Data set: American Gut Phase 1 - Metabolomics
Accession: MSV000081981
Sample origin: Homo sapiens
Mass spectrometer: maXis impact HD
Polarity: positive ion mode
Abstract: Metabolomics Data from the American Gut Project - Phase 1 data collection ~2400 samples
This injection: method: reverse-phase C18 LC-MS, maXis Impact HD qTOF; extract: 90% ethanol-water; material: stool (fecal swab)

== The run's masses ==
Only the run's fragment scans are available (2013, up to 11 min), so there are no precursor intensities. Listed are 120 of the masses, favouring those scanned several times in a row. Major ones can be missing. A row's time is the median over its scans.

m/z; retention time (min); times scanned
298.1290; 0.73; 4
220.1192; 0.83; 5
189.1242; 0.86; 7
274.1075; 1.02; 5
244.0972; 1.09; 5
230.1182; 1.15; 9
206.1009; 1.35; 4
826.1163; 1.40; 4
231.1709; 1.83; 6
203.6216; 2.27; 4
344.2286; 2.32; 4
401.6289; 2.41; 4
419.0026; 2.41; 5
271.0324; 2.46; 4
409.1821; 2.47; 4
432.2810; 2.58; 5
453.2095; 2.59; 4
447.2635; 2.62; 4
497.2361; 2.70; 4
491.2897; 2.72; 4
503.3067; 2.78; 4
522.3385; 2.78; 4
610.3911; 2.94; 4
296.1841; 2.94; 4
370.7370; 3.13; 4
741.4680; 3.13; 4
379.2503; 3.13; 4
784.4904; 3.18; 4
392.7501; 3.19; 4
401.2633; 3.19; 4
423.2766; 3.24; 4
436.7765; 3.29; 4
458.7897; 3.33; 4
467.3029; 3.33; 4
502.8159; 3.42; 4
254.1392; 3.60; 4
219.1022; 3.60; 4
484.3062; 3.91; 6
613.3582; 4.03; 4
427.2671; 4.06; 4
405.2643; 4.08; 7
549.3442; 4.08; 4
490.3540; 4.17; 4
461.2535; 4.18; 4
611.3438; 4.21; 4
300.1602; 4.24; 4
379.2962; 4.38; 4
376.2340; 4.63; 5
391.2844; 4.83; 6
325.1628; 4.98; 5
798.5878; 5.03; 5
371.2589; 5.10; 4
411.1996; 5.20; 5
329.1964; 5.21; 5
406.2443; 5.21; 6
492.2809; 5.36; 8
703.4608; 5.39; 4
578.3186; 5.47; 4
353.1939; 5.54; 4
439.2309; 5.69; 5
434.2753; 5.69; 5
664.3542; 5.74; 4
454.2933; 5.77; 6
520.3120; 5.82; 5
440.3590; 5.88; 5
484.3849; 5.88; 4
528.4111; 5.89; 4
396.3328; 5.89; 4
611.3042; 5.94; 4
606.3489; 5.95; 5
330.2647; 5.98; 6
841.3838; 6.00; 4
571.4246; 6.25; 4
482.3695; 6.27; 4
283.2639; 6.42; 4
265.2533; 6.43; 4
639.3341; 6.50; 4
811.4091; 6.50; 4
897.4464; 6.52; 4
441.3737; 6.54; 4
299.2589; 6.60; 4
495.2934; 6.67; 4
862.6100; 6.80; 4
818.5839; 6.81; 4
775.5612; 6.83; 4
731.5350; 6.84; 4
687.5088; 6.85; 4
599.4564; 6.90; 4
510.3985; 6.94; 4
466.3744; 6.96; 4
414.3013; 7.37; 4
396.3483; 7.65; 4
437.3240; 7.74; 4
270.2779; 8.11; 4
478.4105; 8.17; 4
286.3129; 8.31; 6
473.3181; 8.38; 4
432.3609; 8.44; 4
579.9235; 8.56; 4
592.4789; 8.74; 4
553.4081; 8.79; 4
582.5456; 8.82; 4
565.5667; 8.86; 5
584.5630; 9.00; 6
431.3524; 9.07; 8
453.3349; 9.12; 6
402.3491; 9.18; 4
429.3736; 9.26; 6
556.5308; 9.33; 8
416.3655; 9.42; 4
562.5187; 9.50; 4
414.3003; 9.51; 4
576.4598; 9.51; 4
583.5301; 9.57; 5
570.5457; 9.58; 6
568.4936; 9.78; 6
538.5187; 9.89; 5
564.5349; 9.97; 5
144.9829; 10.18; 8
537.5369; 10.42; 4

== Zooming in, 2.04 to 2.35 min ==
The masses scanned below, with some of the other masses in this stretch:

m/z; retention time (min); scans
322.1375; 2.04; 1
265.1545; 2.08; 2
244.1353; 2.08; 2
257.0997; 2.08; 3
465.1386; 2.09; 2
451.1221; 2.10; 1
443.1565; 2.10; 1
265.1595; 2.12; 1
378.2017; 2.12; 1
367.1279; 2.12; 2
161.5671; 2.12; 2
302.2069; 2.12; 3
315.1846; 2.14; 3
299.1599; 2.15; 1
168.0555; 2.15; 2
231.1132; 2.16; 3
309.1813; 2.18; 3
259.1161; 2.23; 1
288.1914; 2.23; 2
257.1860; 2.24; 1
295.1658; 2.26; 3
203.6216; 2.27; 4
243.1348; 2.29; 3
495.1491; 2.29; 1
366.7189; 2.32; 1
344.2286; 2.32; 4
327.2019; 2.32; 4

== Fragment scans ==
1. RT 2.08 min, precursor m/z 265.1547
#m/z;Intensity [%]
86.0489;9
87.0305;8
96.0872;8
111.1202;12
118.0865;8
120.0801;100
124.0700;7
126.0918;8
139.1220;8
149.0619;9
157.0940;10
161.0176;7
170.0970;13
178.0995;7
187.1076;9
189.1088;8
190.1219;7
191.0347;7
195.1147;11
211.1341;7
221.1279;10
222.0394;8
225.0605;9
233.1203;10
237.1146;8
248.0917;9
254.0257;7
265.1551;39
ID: Likely formula C14H20N2O3 ([M+H]+, ion C14H21N2O3+).
Assigned peaks:
  118.0865 C5H12NO2+
  120.0801 C8H10N+
  126.0918 C7H12NO+
  139.1220 C8H15N2+
  170.0970 C12H12N+
  187.1076 C8H15N2O3+ (C6H6 lost)
  190.1219 C12H16NO+ (C2H5NO2 lost)
  221.1279 C12H17N2O2+ (C2H4O lost)
  265.1551 precursor
Ranked candidates for C14H20N2O3 [M+H]+:
  0.22 Phenylalanylvaline, CC(C)C(NC(=O)C(N)Cc1ccccc1)C(=O)O
  0.78 something else

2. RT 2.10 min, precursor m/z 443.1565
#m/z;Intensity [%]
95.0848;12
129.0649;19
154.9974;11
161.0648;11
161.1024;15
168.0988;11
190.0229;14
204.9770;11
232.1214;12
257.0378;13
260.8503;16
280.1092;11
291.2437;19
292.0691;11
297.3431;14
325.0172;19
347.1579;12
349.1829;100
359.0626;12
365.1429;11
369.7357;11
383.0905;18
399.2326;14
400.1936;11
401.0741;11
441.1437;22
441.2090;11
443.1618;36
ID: By mass alone: 129.0649 C5H9N2O2+, 95.0848 C7H11+. Formula: undetermined. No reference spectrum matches.

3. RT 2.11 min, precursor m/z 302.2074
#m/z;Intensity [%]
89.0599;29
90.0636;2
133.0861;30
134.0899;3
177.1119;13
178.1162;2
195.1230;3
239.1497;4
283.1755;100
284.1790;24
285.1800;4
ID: Reads as magnesium adduct ion (MgC16H31O2Na+).

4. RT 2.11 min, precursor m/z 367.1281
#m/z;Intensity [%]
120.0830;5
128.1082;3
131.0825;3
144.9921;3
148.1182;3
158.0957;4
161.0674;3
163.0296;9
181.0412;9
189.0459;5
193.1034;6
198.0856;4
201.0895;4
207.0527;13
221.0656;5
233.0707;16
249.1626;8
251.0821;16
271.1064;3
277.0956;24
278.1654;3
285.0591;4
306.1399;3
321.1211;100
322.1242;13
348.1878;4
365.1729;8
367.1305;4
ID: Likely formula C18H17F3N2O3 ([M+H]+, ion C18H18F3N2O3+). This scan alone may not settle the call.
Assigned peaks:
  158.0957 C11H12N+
  201.0895 C13H13O2+
  277.0956 C15H12F3N2+ (C3H6O3 lost)
  321.1211 C17H16F3N2O+ (CH2O2 lost)
Ranked candidates for C18H17F3N2O3 [M+H]+:
  0.25 Ridogrel, O=C(O)CCCCON=C(c1cccnc1)c1cccc(C(F)(F)F)c1
  0.75 something else

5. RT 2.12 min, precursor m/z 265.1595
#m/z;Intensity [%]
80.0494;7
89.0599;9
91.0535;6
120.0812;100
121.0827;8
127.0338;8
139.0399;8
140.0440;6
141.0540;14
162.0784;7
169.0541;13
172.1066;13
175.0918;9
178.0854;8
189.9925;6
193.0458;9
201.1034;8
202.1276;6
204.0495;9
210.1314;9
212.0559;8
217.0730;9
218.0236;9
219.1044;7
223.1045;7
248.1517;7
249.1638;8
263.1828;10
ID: By mass alone: 91.0535 C7H7+, 89.0599 C4H9O2+. Formula: undetermined. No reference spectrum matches.

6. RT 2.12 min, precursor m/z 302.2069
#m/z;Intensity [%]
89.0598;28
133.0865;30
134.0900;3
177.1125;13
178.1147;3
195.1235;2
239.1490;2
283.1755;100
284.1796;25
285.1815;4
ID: Reads as magnesium adduct ion (MgC16H31O2Na+).

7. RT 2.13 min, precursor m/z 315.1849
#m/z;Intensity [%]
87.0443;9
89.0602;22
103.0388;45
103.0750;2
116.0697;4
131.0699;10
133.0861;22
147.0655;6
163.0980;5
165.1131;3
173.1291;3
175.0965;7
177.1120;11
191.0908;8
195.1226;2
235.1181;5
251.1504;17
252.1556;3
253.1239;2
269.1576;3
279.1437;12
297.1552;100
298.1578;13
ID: Reads as magnesium adduct ion (MgC15H31O3S+).

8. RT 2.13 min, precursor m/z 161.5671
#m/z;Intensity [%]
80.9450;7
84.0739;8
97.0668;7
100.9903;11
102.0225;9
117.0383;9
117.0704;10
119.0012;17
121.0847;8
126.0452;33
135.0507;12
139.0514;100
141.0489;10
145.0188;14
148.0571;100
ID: Formula: undetermined. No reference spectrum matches.

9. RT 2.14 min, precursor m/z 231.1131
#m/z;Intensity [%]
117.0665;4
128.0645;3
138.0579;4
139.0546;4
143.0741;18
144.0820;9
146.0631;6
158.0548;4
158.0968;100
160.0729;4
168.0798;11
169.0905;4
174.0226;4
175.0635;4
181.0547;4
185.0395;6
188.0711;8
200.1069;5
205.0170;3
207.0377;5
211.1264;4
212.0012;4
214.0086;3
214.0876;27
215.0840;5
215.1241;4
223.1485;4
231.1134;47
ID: Likely formula C13H14N2O2 ([M+H]+, ion C13H15N2O2+). Likely class: Indoles and derivatives.
Assigned peaks:
  117.0665 C4H9N2O2+
  158.0968 C11H12N+ (C2H3NO2 lost)
  168.0798 C12H10N+ (CH5NO2 lost)
  188.0711 C11H10NO2+ (C2H5N lost)
  231.1134 precursor
Ranked candidates for C13H14N2O2 [M+H]+:
  0.35 Tetrahydroharman-3-carboxylic acid, CC1NC(C(=O)O)Cc2c1[nH]c1ccccc21
  0.65 something else

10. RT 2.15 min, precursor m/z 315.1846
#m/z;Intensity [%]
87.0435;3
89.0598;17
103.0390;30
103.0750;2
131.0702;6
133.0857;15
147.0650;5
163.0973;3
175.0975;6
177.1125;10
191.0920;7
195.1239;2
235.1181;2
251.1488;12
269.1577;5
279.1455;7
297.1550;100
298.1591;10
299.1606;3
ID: Reads as magnesium adduct ion (MgC15H31O3S+).

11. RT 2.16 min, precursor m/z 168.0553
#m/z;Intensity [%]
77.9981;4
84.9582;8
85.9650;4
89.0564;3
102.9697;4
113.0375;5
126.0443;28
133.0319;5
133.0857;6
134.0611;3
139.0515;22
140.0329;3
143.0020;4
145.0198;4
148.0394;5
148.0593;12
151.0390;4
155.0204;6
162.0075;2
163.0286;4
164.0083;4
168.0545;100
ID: Mass differences fit C2H2O to 126.0443. By mass alone: 113.0375 C9H5+. Formula: undetermined. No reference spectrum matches.

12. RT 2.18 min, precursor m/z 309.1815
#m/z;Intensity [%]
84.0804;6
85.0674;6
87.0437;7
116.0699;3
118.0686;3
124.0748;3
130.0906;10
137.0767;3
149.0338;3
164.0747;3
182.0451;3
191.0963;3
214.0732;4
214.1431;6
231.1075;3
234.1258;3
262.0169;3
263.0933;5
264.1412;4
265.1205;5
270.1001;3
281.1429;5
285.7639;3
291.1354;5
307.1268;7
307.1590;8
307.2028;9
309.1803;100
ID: By mass alone: 116.0699 C5H10NO2+, 87.0437 C4H7O2+, 84.0804 C5H10N+. Commonly read as 84.0804 (lysine or pipecolate immonium), though other structures fit. Formula: undetermined. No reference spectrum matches.

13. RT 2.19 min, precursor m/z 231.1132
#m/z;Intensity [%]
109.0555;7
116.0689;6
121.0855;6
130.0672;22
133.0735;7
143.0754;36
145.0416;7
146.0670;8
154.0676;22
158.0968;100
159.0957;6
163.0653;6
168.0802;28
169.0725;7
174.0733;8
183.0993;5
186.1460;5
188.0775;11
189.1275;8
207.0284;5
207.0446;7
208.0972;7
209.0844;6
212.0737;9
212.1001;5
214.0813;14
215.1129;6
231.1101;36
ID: Likely formula C13H14N2O2 ([M+H]+, ion C13H15N2O2+).
Assigned peaks:
  158.0968 C11H12N+ (C2H3NO2 lost)
  168.0802 C12H10N+ (CH5NO2 lost)
  231.1101 precursor
Ranked candidates for C13H14N2O2 [M+H]+:
  0.22 Tetrahydroharman-3-carboxylic acid, CC1NC(C(=O)O)Cc2c1[nH]c1ccccc21
  0.78 something else

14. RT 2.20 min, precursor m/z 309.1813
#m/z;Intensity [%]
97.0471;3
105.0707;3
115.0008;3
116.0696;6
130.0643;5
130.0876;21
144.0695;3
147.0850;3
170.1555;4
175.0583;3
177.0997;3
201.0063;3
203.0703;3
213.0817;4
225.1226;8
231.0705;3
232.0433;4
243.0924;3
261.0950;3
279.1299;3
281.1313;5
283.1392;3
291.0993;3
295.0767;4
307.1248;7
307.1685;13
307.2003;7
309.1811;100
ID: Tentative composition C16H25N2O4+. This spectrum alone may not be enough to confirm it.

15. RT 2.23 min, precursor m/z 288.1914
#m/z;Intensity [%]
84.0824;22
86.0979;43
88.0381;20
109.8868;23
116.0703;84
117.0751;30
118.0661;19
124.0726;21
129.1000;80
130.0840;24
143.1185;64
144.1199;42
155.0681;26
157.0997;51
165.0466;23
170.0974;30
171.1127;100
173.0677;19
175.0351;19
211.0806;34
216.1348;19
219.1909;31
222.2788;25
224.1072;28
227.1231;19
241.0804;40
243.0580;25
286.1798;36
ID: Tentative composition C13H26N3O4+. This scan alone may not settle the call.

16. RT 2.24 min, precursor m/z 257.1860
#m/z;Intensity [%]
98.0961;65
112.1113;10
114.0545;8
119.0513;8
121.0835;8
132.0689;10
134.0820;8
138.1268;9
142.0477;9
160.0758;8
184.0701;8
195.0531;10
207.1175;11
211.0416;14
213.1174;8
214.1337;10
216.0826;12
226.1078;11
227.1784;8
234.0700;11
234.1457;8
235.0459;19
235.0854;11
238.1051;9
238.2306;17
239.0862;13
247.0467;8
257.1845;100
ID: Tentative composition C13H25N2O3+.

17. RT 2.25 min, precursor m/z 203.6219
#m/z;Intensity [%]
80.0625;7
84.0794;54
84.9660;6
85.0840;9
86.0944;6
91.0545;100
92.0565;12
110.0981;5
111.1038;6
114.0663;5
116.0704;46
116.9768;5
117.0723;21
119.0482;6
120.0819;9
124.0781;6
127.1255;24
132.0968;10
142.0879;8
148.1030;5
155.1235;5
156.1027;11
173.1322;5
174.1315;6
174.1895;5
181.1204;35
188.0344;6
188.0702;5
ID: Formula: undetermined. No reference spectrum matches.

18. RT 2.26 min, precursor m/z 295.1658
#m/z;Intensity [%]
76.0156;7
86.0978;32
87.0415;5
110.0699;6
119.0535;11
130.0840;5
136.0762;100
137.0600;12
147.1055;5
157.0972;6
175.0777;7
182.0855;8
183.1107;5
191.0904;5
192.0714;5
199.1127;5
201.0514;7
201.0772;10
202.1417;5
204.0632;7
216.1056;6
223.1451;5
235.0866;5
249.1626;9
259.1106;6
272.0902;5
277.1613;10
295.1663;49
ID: Tentatively H-Tyr-Ile-OH, CCC(C)C(NC(=O)C(N)Cc1ccc(O)cc1)C(=O)O or a related isomer (C15H22N2O4, [M+H]+). Likely class: Carboxylic acids and derivatives.
Assigned peaks:
  136.0762 C8H10NO+
  137.0600 C8H9O2+
  157.0972 C7H13N2O2+
  201.0772 C12H11NO2+•
  223.1451 C12H19N2O2+ (C3H4O2 lost)
  295.1663 precursor

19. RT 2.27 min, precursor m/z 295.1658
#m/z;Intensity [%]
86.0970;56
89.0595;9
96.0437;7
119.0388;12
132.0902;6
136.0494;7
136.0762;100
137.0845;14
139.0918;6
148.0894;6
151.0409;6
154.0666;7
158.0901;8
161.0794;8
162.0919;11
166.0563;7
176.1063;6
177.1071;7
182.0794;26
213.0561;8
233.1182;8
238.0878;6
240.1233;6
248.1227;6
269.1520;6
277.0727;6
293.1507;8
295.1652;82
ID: Tentatively H-Leu-Tyr-OH, CC(C)CC(N)C(=O)NC(Cc1ccc(O)cc1)C(=O)O or a related isomer (C15H22N2O4, [M+H]+).
Assigned peaks:
  86.0970 C5H12N+
  96.0437 C5H6NO+
  136.0762 C8H10NO+
  162.0919 C10H12NO+
  176.1063 C11H14NO+
  233.1182 C14H17O3+ (CH6N2O lost)
  240.1233 C12H18NO4+ (C3H5N lost)
  295.1652 precursor
Ranked candidates for C15H22N2O4 [M+H]+:
  0.22 H-Leu-Tyr-OH, CC(C)CC(N)C(=O)NC(Cc1ccc(O)cc1)C(=O)O
  0.04 Ile-Tyr, CCC(C)C(N)C(=O)NC(Cc1ccc(O)cc1)C(=O)O
  0.74 something else

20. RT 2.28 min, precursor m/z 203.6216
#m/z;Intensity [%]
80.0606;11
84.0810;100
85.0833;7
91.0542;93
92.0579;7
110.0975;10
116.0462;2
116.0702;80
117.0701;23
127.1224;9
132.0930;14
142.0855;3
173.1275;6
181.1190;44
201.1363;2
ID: Formula: undetermined. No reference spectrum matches.

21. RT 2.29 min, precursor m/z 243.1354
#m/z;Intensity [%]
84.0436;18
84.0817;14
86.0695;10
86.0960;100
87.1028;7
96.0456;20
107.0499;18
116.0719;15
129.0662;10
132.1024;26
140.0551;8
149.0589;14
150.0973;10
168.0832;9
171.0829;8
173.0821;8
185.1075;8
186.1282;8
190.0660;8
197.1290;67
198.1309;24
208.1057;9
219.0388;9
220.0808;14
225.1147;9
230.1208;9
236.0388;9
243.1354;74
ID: Mass differences fit CH2O2 to 197.1290. By mass alone: 132.1024 C6H14NO2+, 86.0960 C5H12N+. Commonly read as 86.0960 (leucine or isoleucine immonium), though other structures fit. Formula: undetermined. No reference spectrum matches.

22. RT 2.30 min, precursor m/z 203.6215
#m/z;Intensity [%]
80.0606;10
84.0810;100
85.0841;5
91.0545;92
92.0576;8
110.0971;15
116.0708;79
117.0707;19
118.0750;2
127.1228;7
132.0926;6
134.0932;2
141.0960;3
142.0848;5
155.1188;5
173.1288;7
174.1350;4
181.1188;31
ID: Formula: undetermined. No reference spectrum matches.

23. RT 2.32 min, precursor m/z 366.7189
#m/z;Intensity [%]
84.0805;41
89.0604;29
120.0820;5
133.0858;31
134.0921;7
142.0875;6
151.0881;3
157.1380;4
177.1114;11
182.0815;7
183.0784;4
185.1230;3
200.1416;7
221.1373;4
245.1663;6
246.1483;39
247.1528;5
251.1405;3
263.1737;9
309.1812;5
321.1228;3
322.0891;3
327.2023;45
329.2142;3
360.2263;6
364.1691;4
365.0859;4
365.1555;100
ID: By mass alone: 89.0604 C4H9O2+, 84.0805 C5H10N+. Commonly read as 89.0604 (polyethylene glycol unit), 84.0805 (lysine or pipecolate immonium), though other structures fit. Formula: undetermined. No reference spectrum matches.

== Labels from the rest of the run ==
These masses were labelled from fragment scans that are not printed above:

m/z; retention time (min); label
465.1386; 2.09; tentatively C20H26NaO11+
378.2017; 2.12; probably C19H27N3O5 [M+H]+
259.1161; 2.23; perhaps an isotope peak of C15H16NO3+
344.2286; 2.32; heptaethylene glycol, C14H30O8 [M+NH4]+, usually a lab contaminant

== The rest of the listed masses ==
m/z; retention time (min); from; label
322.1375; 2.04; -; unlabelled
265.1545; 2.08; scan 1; probably C14H20N2O3 [M+H]+
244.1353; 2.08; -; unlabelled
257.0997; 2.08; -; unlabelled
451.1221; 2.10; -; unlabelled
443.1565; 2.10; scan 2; unlabelled
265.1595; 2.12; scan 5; unlabelled
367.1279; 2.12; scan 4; probably C18H17F3N2O3 [M+H]+
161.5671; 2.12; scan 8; unlabelled
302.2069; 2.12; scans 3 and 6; probably a magnesium adduct ion
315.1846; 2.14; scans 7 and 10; probably a magnesium adduct ion
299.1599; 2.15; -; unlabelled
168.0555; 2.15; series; probably a PEG-type polymer or detergent, one of a series 44.026 Da apart in neutral mass
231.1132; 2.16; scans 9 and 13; probably C13H14N2O2 [M+H]+
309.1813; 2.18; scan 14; tentatively C16H25N2O4+
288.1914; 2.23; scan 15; tentatively C13H26N3O4+
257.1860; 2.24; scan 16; tentatively C13H25N2O3+
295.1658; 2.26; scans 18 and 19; tentatively H-Tyr-Ile-OH or an isomer, C15H22N2O4 [M+H]+
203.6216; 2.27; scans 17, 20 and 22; unlabelled
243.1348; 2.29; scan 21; unlabelled
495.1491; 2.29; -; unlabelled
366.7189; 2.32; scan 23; unlabelled
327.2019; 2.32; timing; probably [M+H]+ of the molecule that gives 344.2286 (heptaethylene glycol), usually a lab contaminant

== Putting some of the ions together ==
- At 2.32 min, 2 masses probably come from one molecule, heptaethylene glycol (C14H30O8), usually a lab contaminant: 344.2286 [M+NH4]+ and 327.2019 [M+H]+.